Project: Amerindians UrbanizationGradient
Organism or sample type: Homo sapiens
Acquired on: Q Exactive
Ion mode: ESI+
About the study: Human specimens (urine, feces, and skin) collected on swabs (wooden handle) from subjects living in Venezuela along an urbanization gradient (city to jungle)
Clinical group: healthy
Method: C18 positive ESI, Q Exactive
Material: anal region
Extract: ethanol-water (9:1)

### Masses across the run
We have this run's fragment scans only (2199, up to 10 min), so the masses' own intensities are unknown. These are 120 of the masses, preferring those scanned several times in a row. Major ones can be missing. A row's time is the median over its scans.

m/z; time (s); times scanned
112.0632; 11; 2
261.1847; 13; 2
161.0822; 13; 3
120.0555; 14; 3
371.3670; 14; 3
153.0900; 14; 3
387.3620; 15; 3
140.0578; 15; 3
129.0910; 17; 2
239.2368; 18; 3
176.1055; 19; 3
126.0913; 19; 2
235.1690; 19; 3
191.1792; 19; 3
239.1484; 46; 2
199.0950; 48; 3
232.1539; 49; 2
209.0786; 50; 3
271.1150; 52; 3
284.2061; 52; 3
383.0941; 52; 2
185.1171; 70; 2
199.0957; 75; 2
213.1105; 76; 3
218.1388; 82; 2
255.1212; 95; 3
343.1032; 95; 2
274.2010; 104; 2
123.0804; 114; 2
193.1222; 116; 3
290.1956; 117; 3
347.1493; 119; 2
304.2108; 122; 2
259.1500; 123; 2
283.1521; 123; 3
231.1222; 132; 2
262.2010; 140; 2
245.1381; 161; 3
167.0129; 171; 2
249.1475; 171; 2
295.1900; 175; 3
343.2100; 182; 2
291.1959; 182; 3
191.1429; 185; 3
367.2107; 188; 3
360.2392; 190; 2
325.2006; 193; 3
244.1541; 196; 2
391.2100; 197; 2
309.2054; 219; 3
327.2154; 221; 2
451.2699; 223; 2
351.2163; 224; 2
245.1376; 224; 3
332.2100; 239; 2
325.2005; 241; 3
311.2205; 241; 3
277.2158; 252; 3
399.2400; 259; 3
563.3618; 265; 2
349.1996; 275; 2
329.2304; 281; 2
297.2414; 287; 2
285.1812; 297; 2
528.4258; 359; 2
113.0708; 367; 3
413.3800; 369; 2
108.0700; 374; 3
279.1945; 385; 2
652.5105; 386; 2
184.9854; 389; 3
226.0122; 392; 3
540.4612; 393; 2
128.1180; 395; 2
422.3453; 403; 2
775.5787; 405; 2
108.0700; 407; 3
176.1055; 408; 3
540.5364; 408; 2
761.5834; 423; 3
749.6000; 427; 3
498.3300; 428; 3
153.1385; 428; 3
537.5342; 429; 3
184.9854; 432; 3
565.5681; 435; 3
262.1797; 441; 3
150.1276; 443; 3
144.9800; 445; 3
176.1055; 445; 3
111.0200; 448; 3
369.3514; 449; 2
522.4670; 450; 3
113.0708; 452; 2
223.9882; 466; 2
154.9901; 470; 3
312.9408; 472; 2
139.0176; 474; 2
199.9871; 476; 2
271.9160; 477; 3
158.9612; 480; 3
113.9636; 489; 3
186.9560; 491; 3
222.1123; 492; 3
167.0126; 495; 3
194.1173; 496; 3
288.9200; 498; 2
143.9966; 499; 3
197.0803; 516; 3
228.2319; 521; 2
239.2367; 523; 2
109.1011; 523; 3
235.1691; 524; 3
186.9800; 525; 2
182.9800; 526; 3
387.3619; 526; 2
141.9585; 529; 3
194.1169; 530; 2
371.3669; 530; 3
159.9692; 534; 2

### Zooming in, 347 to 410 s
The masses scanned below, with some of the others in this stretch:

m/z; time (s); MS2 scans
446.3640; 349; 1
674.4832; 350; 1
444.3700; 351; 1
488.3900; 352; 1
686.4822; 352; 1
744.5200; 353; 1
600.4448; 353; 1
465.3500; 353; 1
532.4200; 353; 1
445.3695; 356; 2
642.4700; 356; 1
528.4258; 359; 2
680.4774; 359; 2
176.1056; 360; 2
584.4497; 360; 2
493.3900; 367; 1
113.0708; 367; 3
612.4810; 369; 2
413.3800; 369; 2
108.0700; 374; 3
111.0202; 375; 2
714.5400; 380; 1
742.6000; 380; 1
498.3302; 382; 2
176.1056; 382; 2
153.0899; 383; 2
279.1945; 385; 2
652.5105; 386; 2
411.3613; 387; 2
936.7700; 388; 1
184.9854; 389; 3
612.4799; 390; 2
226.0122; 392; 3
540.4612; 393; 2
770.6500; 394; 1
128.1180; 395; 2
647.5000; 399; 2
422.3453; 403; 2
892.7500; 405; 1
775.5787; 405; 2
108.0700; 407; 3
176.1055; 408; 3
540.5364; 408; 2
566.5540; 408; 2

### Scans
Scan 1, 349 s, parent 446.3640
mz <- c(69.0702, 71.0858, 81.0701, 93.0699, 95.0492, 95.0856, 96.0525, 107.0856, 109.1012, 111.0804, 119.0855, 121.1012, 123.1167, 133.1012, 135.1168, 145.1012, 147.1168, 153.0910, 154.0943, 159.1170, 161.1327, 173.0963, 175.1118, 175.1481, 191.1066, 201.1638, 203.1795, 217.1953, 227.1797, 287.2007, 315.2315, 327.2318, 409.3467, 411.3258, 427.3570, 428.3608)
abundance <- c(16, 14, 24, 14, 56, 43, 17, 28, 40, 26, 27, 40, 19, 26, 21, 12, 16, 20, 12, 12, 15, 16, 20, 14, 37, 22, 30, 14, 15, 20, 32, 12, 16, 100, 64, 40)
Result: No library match. Formula: undetermined. Mass differences fit H2O + NH3 to 411.3258. By mass alone: 161.1327 C12H17+, 159.1170 C12H15+, 147.1168 C11H15+, 145.1012 C11H13+, 135.1168 C10H15+, 123.1167 C9H15+, 119.0855 C9H11+, 109.1012 C8H13+, 107.0856 C8H11+, 95.0856 C7H11+, 93.0699 C7H9+, 81.0701 C6H9+, 71.0858 C5H11+, 69.0702 C5H9+.

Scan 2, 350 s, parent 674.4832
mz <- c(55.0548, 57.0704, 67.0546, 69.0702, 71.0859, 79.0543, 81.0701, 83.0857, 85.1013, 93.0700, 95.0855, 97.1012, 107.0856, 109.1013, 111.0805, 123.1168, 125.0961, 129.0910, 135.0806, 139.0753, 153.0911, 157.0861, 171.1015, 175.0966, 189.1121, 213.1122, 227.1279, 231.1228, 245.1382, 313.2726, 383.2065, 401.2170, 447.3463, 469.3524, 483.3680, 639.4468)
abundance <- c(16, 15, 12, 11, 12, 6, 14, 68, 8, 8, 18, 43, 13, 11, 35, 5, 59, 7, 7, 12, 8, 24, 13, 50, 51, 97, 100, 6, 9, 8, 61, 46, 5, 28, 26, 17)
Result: Tentative composition C36H68NO10+.
Annotated peaks: m/z 55.0548 C4H7+; m/z 57.0704 C4H9+; m/z 67.0546 C5H7+; m/z 69.0702 C5H9+; m/z 71.0859 C5H11+; m/z 79.0543 C6H7+; m/z 81.0701 C6H9+; m/z 83.0857 C6H11+; m/z 85.1013 C6H13+; m/z 93.0700 C7H9+; m/z 95.0855 C7H11+; m/z 97.1012 C7H13+; m/z 107.0856 C8H11+; m/z 109.1013 C8H13+; m/z 111.0805 C7H11O+; m/z 123.1168 C9H15+; m/z 129.0910 C7H13O2+; m/z 139.0753 C8H11O2+; m/z 153.0911 C9H13O2+; m/z 157.0861 C8H13O3+; m/z 171.1015 C9H15O3+; m/z 175.0966 C8H15O4+; m/z 189.1121 C9H17O4+; m/z 213.1122 C11H17O4+; m/z 227.1279 C12H19O4+; m/z 231.1228 C11H19O5+; m/z 245.1382 C12H21O5+; m/z 313.2726 C19H37O3+; m/z 401.2170 C20H33O8+; m/z 469.3524 C27H49O6+; m/z 483.3680 C28H51O6+; m/z 639.4468 C36H63O9+ (H2O + NH3 lost)

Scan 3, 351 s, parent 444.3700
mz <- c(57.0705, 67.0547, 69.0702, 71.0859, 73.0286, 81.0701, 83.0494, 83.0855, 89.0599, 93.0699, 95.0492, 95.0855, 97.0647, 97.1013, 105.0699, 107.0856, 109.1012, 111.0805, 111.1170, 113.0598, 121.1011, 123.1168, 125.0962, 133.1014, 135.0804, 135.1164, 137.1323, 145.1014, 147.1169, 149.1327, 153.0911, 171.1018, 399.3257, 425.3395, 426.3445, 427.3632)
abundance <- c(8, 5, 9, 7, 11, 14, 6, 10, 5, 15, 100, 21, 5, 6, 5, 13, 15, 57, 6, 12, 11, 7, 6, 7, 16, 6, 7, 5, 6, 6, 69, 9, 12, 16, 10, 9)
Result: Tentative composition C25H50NO5+.
Annotated peaks: m/z 57.0705 C4H9+; m/z 67.0547 C5H7+; m/z 69.0702 C5H9+; m/z 71.0859 C5H11+; m/z 73.0286 C3H5O2+; m/z 81.0701 C6H9+; m/z 83.0494 C5H7O+; m/z 83.0855 C6H11+; m/z 93.0699 C7H9+; m/z 95.0492 C6H7O+; m/z 95.0855 C7H11+; m/z 97.0647 C6H9O+; m/z 97.1013 C7H13+; m/z 105.0699 C8H9+; m/z 107.0856 C8H11+; m/z 109.1012 C8H13+; m/z 111.0805 C7H11O+; m/z 111.1170 C8H15+; m/z 113.0598 C6H9O2+; m/z 123.1168 C9H15+; m/z 135.1164 C10H15+; m/z 137.1323 C10H17+; m/z 145.1014 C11H13+; m/z 147.1169 C11H15+; m/z 149.1327 C11H17+; m/z 153.0911 C9H13O2+; m/z 171.1018 C9H15O3+

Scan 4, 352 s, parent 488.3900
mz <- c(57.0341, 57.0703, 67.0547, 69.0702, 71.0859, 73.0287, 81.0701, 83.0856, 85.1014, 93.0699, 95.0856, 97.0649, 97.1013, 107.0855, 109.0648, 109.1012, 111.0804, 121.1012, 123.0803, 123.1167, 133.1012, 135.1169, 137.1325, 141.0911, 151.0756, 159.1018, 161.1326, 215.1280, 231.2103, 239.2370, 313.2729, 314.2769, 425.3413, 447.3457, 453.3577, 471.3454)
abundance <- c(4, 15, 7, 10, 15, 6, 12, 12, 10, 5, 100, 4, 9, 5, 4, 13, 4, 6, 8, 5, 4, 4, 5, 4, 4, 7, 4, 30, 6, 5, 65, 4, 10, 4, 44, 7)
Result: Tentative composition C25H55NNaO6+. This ion alone may not settle the call.
Annotated peaks: m/z 57.0703 C4H9+; m/z 67.0547 C5H7+; m/z 69.0702 C5H9+; m/z 71.0859 C5H11+; m/z 73.0287 C3H5O2+; m/z 81.0701 C6H9+; m/z 83.0856 C6H11+; m/z 85.1014 C6H13+; m/z 93.0699 C7H9+; m/z 95.0856 C7H11+; m/z 97.1013 C7H13+; m/z 107.0855 C8H11+; m/z 109.0648 C7H9O+; m/z 109.1012 C8H13+; m/z 123.1167 C9H15+; m/z 137.1325 C10H17+; m/z 159.1018 C8H15O3+; m/z 215.1280 C11H19O4+; m/z 231.2103 C17H27+; m/z 239.2370 C16H31O+

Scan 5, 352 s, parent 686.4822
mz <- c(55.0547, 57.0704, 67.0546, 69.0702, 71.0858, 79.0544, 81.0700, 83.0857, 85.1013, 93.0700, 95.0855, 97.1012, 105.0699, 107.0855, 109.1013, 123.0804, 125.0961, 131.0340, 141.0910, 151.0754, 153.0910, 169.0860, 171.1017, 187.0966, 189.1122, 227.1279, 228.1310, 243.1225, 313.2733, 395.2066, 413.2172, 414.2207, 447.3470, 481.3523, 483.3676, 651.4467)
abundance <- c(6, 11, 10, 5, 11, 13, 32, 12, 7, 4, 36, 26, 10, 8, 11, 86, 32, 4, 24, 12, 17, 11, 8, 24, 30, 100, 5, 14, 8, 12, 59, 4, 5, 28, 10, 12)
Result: Tentative composition C37H68NO10+.
Annotated peaks: m/z 55.0547 C4H7+; m/z 57.0704 C4H9+; m/z 67.0546 C5H7+; m/z 69.0702 C5H9+; m/z 71.0858 C5H11+; m/z 79.0544 C6H7+; m/z 81.0700 C6H9+; m/z 83.0857 C6H11+; m/z 85.1013 C6H13+; m/z 93.0700 C7H9+; m/z 95.0855 C7H11+; m/z 97.1012 C7H13+; m/z 105.0699 C8H9+; m/z 107.0855 C8H11+; m/z 109.1013 C8H13+; m/z 131.0340 C5H7O4+; m/z 141.0910 C8H13O2+; m/z 151.0754 C9H11O2+; m/z 153.0910 C9H13O2+; m/z 169.0860 C9H13O3+; m/z 171.1017 C9H15O3+; m/z 187.0966 C9H15O4+; m/z 189.1122 C9H17O4+; m/z 227.1279 C12H19O4+; m/z 243.1225 C12H19O5+; m/z 313.2733 C19H37O3+; m/z 413.2172 C21H33O8+; m/z 447.3470 C28H47O4+; m/z 481.3523 C28H49O6+; m/z 483.3676 C28H51O6+; m/z 651.4467 C37H63O9+ (H2O + NH3 lost)

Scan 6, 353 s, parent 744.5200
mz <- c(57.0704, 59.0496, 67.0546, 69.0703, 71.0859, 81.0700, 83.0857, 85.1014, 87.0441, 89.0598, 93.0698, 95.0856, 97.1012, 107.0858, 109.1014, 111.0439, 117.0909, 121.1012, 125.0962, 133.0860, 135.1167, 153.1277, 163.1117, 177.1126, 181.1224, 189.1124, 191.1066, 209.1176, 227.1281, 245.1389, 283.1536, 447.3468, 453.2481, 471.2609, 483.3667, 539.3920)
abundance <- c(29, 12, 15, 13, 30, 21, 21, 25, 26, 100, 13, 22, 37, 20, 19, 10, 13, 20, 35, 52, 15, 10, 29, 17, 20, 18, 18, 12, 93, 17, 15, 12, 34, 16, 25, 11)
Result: Tentative composition C40H74NO11+.
Annotated peaks: m/z 57.0704 C4H9+; m/z 59.0496 C3H7O+; m/z 67.0546 C5H7+; m/z 69.0703 C5H9+; m/z 71.0859 C5H11+; m/z 81.0700 C6H9+; m/z 83.0857 C6H11+; m/z 85.1014 C6H13+; m/z 87.0441 C4H7O2+; m/z 93.0698 C7H9+; m/z 95.0856 C7H11+; m/z 97.1012 C7H13+; m/z 107.0858 C8H11+; m/z 109.1014 C8H13+; m/z 111.0439 C6H7O2+; m/z 117.0909 C6H13O2+; m/z 135.1167 C10H15+; m/z 153.1277 C10H17O+; m/z 163.1117 C11H15O+; m/z 181.1224 C11H17O2+; m/z 189.1124 C9H17O4+; m/z 191.1066 C12H15O2+; m/z 209.1176 C12H17O3+; m/z 227.1281 C12H19O4+; m/z 245.1389 C12H21O5+; m/z 283.1536 C15H23O5+; m/z 447.3468 C28H47O4+; m/z 471.2609 C24H39O9+; m/z 483.3667 C28H51O6+; m/z 539.3920 C31H55O7+

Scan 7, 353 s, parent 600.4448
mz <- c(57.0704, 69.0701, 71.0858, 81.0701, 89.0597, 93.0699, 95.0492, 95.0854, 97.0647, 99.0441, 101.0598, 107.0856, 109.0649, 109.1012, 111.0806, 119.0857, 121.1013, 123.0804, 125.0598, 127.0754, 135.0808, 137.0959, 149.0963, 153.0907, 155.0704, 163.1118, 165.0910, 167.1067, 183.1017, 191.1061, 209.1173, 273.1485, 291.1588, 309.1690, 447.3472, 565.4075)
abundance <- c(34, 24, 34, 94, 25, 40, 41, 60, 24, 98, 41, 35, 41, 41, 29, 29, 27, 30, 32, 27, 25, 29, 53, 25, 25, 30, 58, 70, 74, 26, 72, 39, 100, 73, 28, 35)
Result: Likely formula C33H58O8 ([M+NH4]+, ion C33H62NO8+).
Annotated peaks: m/z 57.0704 C4H9+; m/z 69.0701 C5H9+; m/z 71.0858 C5H11+; m/z 81.0701 C6H9+; m/z 93.0699 C7H9+; m/z 95.0492 C6H7O+; m/z 95.0854 C7H11+; m/z 97.0647 C6H9O+; m/z 99.0441 C5H7O2+; m/z 101.0598 C5H9O2+; m/z 107.0856 C8H11+; m/z 109.0649 C7H9O+; m/z 109.1012 C8H13+; m/z 111.0806 C7H11O+; m/z 119.0857 C9H11+; m/z 125.0598 C7H9O2+; m/z 127.0754 C7H11O2+; m/z 137.0959 C9H13O+; m/z 149.0963 C10H13O+; m/z 153.0907 C9H13O2+; m/z 155.0704 C8H11O3+; m/z 163.1118 C11H15O+; m/z 165.0910 C10H13O2+; m/z 167.1067 C10H15O2+; m/z 183.1017 C10H15O3+; m/z 191.1061 C12H15O2+; m/z 209.1173 C12H17O3+; m/z 273.1485 C17H21O3+; m/z 291.1588 C17H23O4+; m/z 309.1690 C17H25O5+; m/z 565.4075 C33H57O7+ (H2O + NH3 lost)

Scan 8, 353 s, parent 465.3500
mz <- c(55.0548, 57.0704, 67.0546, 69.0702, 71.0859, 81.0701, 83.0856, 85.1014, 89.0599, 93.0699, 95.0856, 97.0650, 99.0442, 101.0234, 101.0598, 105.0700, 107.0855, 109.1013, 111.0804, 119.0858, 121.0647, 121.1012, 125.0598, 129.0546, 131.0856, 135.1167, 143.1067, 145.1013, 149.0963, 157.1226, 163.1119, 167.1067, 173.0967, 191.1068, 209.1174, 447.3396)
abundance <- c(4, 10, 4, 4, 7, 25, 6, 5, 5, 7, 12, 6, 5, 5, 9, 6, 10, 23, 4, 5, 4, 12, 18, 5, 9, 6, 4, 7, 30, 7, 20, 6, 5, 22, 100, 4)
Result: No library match. Candidate ion formulas, none certain: C28H50O3P+ 0.19. By mass alone: 157.1226 C9H17O2+, 145.1013 C11H13+, 135.1167 C10H15+, 131.0856 C10H11+, 109.1013 C8H13+, 107.0855 C8H11+, 105.0700 C8H9+, 101.0234 C4H5O3+, 97.0650 C6H9O+, 95.0856 C7H11+, 93.0699 C7H9+, 89.0599 C4H9O2+, 85.1014 C6H13+, 83.0856 C6H11+, 81.0701 C6H9+, 71.0859 C5H11+, 57.0704 C4H9+.

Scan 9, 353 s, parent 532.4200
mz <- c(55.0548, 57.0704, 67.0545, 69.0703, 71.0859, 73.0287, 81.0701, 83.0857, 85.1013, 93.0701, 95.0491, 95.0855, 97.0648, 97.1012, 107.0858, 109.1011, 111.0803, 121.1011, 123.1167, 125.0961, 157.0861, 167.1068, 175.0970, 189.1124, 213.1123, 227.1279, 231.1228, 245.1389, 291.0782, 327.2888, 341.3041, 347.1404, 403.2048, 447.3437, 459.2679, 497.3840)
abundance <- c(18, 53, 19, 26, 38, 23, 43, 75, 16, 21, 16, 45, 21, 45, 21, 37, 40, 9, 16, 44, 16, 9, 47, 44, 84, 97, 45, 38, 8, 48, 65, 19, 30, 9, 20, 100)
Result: Tentative composition C29H58NO7+. This ion alone may not settle the call.
Annotated peaks: m/z 55.0548 C4H7+; m/z 57.0704 C4H9+; m/z 67.0545 C5H7+; m/z 69.0703 C5H9+; m/z 71.0859 C5H11+; m/z 73.0287 C3H5O2+; m/z 81.0701 C6H9+; m/z 83.0857 C6H11+; m/z 85.1013 C6H13+; m/z 93.0701 C7H9+; m/z 95.0491 C6H7O+; m/z 95.0855 C7H11+; m/z 97.0648 C6H9O+; m/z 97.1012 C7H13+; m/z 107.0858 C8H11+; m/z 109.1011 C8H13+; m/z 111.0803 C7H11O+; m/z 123.1167 C9H15+; m/z 157.0861 C8H13O3+; m/z 167.1068 C10H15O2+; m/z 175.0970 C8H15O4+; m/z 189.1124 C9H17O4+; m/z 213.1123 C11H17O4+; m/z 227.1279 C12H19O4+; m/z 231.1228 C11H19O5+; m/z 245.1389 C12H21O5+; m/z 327.2888 C20H39O3+; m/z 341.3041 C21H41O3+; m/z 497.3840 C29H53O6+ (H2O + NH3 lost)

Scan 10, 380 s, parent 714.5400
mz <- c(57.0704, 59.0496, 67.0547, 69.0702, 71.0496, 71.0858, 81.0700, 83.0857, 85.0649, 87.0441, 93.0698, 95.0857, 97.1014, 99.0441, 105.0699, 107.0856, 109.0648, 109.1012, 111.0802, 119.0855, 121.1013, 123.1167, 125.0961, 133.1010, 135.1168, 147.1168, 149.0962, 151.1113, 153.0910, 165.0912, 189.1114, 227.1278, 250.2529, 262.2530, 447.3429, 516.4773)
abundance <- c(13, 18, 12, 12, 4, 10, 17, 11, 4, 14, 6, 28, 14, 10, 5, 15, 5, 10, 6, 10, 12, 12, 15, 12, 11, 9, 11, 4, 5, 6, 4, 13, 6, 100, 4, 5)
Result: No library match. Candidate ion formulas, none certain: C40H77NO7P+ 0.37. By mass alone: 147.1168 C11H15+, 135.1168 C10H15+, 123.1167 C9H15+, 119.0855 C9H11+, 109.1012 C8H13+, 107.0856 C8H11+, 97.1014 C7H13+, 95.0857 C7H11+, 93.0698 C7H9+, 87.0441 C4H7O2+, 83.0857 C6H11+, 81.0700 C6H9+, 71.0858 C5H11+, 69.0702 C5H9+, 67.0547 C5H7+, 59.0496 C3H7O+, 57.0704 C4H9+.

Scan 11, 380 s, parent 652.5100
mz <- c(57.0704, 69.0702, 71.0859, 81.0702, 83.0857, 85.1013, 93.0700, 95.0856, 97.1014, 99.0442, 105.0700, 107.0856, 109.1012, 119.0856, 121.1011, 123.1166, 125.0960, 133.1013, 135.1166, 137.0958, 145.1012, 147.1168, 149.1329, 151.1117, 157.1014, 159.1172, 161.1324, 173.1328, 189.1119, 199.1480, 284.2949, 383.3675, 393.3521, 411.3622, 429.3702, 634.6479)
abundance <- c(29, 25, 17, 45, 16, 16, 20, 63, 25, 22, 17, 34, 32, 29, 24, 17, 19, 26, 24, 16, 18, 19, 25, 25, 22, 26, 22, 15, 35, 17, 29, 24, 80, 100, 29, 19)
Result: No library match. Candidate ion formulas, none certain: C45H66NO2+ 0.23. By mass alone: 173.1328 C13H17+, 161.1324 C12H17+, 159.1172 C12H15+, 157.1014 C12H13+, 149.1329 C11H17+, 147.1168 C11H15+, 145.1012 C11H13+, 135.1166 C10H15+, 123.1166 C9H15+, 119.0856 C9H11+, 109.1012 C8H13+, 107.0856 C8H11+, 105.0700 C8H9+, 97.1014 C7H13+, 95.0856 C7H11+, 93.0700 C7H9+, 85.1013 C6H13+, 83.0857 C6H11+, 81.0702 C6H9+, 71.0859 C5H11+, 69.0702 C5H9+, 57.0704 C4H9+.

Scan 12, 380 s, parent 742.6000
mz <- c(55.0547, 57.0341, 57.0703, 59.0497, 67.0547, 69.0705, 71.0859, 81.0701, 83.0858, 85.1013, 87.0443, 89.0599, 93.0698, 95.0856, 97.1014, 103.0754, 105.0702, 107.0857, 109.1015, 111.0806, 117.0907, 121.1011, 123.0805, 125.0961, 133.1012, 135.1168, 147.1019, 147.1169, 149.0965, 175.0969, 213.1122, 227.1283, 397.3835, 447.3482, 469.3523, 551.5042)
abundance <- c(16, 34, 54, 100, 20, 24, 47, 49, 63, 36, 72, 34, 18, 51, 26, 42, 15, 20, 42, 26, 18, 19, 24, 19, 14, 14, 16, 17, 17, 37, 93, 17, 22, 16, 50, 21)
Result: Tentative composition C39H84NO11+. This scan alone may not settle the call.
Chance of each structure for C39H80O11 [M+NH4]+: 0.13 CCCCCCCCCCCCCOCC(C)OCC(C)OCC(C)OCC(C)OCC(C)OCC(C)OCCOCCOCCOCCO; 0.04 CCCCCCCCCCCCCCCOCC(C)OCC(C)OCC(C)OCC(C)OCCOCCOCCOCCOCCOCCO; 0.83 none of these
Annotated peaks: m/z 55.0547 C4H7+; m/z 57.0341 C3H5O+; m/z 57.0703 C4H9+; m/z 59.0497 C3H7O+; m/z 67.0547 C5H7+; m/z 69.0705 C5H9+; m/z 71.0859 C5H11+; m/z 81.0701 C6H9+; m/z 83.0858 C6H11+; m/z 85.1013 C6H13+; m/z 87.0443 C4H7O2+; m/z 93.0698 C7H9+; m/z 95.0856 C7H11+; m/z 97.1014 C7H13+; m/z 103.0754 C5H11O2+; m/z 105.0702 C8H9+; m/z 107.0857 C8H11+; m/z 109.1015 C8H13+; m/z 111.0806 C7H11O+; m/z 117.0907 C6H13O2+; m/z 135.1168 C10H15+; m/z 147.1019 C7H15O3+; m/z 147.1169 C11H15+; m/z 149.0965 C10H13O+; m/z 175.0969 C8H15O4+; m/z 213.1122 C11H17O4+; m/z 227.1283 C12H19O4+; m/z 397.3835 C29H49+

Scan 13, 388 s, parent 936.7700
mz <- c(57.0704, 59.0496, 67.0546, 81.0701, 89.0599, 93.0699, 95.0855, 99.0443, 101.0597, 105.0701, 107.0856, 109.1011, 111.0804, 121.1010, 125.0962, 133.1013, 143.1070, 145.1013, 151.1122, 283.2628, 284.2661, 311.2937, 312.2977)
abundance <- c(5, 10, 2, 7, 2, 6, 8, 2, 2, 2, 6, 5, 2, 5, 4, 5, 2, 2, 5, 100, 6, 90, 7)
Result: [M+NH4]+ of C52H102O12; probably CCCCCCCCCCCCCCCCCC(=O)OCCOCCOCCOCCOCCOCCOCCOCCOCCOC(=O)CCCCCCCCCCCCCCC or a near isomer.
Annotated peaks: m/z 57.0704 C4H9+; m/z 59.0496 C3H7O+; m/z 81.0701 C6H9+; m/z 93.0699 C7H9+; m/z 95.0855 C7H11+; m/z 107.0856 C8H11+; m/z 109.1011 C8H13+; m/z 151.1122 C10H15O+; m/z 283.2628 C18H35O2+; m/z 311.2937 C20H39O2+

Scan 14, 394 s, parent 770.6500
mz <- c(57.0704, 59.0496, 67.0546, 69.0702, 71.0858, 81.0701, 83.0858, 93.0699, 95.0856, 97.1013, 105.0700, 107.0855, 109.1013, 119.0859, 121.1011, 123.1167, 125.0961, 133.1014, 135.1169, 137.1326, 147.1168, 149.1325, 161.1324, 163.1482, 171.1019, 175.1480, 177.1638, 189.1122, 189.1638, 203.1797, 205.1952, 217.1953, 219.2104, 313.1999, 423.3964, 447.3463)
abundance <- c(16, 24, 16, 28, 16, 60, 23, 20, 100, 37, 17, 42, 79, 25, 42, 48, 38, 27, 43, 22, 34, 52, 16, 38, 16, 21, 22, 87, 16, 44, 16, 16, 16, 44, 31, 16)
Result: Tentative composition C45H88NO8+.
Annotated peaks: m/z 57.0704 C4H9+; m/z 59.0496 C3H7O+; m/z 67.0546 C5H7+; m/z 69.0702 C5H9+; m/z 71.0858 C5H11+; m/z 81.0701 C6H9+; m/z 83.0858 C6H11+; m/z 93.0699 C7H9+; m/z 95.0856 C7H11+; m/z 97.1013 C7H13+; m/z 105.0700 C8H9+; m/z 107.0855 C8H11+; m/z 109.1013 C8H13+; m/z 119.0859 C9H11+; m/z 123.1167 C9H15+; m/z 135.1169 C10H15+; m/z 137.1326 C10H17+; m/z 147.1168 C11H15+; m/z 149.1325 C11H17+; m/z 161.1324 C12H17+; m/z 163.1482 C12H19+; m/z 171.1019 C9H15O3+; m/z 175.1480 C13H19+; m/z 177.1638 C13H21+; m/z 189.1122 C9H17O4+; m/z 189.1638 C14H21+; m/z 203.1797 C15H23+; m/z 205.1952 C15H25+; m/z 217.1953 C16H25+; m/z 219.2104 C16H27+; m/z 313.1999 C17H29O5+; m/z 423.3964 C31H51+

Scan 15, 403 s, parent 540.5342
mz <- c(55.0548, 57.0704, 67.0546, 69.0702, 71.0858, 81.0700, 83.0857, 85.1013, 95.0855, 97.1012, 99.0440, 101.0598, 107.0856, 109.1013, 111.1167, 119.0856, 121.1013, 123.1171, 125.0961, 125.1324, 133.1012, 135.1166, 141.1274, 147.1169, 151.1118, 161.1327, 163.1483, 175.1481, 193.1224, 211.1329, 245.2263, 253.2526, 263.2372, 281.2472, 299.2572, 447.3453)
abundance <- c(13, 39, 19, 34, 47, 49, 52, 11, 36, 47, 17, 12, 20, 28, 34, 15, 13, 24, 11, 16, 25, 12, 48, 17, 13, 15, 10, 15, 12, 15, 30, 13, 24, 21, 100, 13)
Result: Likely formula C34H66O3 ([M+NH4]+, ion C34H70NO3+).
Annotated peaks: m/z 55.0548 C4H7+; m/z 57.0704 C4H9+; m/z 67.0546 C5H7+; m/z 69.0702 C5H9+; m/z 71.0858 C5H11+; m/z 81.0700 C6H9+; m/z 83.0857 C6H11+; m/z 85.1013 C6H13+; m/z 95.0855 C7H11+; m/z 97.1012 C7H13+; m/z 99.0440 C5H7O2+; m/z 101.0598 C5H9O2+; m/z 107.0856 C8H11+; m/z 109.1013 C8H13+; m/z 111.1167 C8H15+; m/z 119.0856 C9H11+; m/z 123.1171 C9H15+; m/z 125.1324 C9H17+; m/z 135.1166 C10H15+; m/z 141.1274 C9H17O+; m/z 147.1169 C11H15+; m/z 151.1118 C10H15O+; m/z 161.1327 C12H17+; m/z 163.1483 C12H19+; m/z 175.1481 C13H19+; m/z 245.2263 C18H29+; m/z 253.2526 C17H33O+; m/z 263.2372 C18H31O+; m/z 281.2472 C18H33O2+; m/z 299.2572 C18H35O3+

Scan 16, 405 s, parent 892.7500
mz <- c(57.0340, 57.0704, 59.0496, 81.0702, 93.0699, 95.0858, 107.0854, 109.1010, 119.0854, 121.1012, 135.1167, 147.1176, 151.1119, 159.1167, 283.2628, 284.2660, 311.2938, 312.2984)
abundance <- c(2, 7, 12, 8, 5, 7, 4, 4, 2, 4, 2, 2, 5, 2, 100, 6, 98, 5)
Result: [M+NH4]+ of C50H98O11; probably CCCCCCCCCCCCCCCCCC(=O)OCCOCCOCCOCCOCCOCCOCCOCCOC(=O)CCCCCCCCCCCCCCC or a near isomer. Class: Glycerolipids.
Annotated peaks: m/z 57.0704 C4H9+; m/z 59.0496 C3H7O+; m/z 81.0702 C6H9+; m/z 93.0699 C7H9+; m/z 95.0858 C7H11+; m/z 107.0854 C8H11+; m/z 109.1010 C8H13+; m/z 151.1119 C10H15O+; m/z 283.2628 C18H35O2+; m/z 311.2938 C20H39O2+

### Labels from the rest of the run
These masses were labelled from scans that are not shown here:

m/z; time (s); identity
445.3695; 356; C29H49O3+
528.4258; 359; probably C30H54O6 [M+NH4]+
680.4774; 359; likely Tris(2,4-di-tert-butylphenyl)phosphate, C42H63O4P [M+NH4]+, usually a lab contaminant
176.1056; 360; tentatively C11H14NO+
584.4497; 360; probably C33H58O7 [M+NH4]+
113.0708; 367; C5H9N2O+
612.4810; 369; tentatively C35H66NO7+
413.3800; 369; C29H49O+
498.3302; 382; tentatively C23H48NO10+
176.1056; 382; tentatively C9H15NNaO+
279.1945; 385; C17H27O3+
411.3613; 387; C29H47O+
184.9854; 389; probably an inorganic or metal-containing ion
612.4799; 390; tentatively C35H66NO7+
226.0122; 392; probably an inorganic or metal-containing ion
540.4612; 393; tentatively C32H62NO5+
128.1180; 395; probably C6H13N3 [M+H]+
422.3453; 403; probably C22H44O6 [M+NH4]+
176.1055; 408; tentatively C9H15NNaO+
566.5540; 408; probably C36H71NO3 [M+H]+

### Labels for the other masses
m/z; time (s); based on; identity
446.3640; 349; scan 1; unlabelled
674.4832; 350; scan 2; tentatively C36H68NO10+
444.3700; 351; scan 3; tentatively C25H50NO5+
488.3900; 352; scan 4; tentatively C25H55NNaO6+
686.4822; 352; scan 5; tentatively C37H68NO10+
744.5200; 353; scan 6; tentatively C40H74NO11+
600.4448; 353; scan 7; probably C33H58O8 [M+NH4]+
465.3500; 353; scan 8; unlabelled
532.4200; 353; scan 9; tentatively C29H58NO7+
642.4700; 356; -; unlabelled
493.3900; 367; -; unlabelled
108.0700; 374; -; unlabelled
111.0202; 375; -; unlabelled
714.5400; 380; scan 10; unlabelled
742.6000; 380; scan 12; tentatively C39H84NO11+
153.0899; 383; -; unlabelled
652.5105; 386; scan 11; unlabelled
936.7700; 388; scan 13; likely CCCCCCCCCCCCCCCCCC(=O)OCCOCCOCCOCCOCCOCCOCCOCCOCCOC(=O)CCCCCCCCCCCCCCC or an isomer, C52H102O12 [M+NH4]+, usually a lab contaminant
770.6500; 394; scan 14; tentatively C45H88NO8+
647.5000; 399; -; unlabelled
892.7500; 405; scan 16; likely CCCCCCCCCCCCCCCCCC(=O)OCCOCCOCCOCCOCCOCCOCCOCCOC(=O)CCCCCCCCCCCCCCC or an isomer, C50H98O11 [M+NH4]+, usually a lab contaminant
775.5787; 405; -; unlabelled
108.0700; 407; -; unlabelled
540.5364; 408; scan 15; probably C34H66O3 [M+NH4]+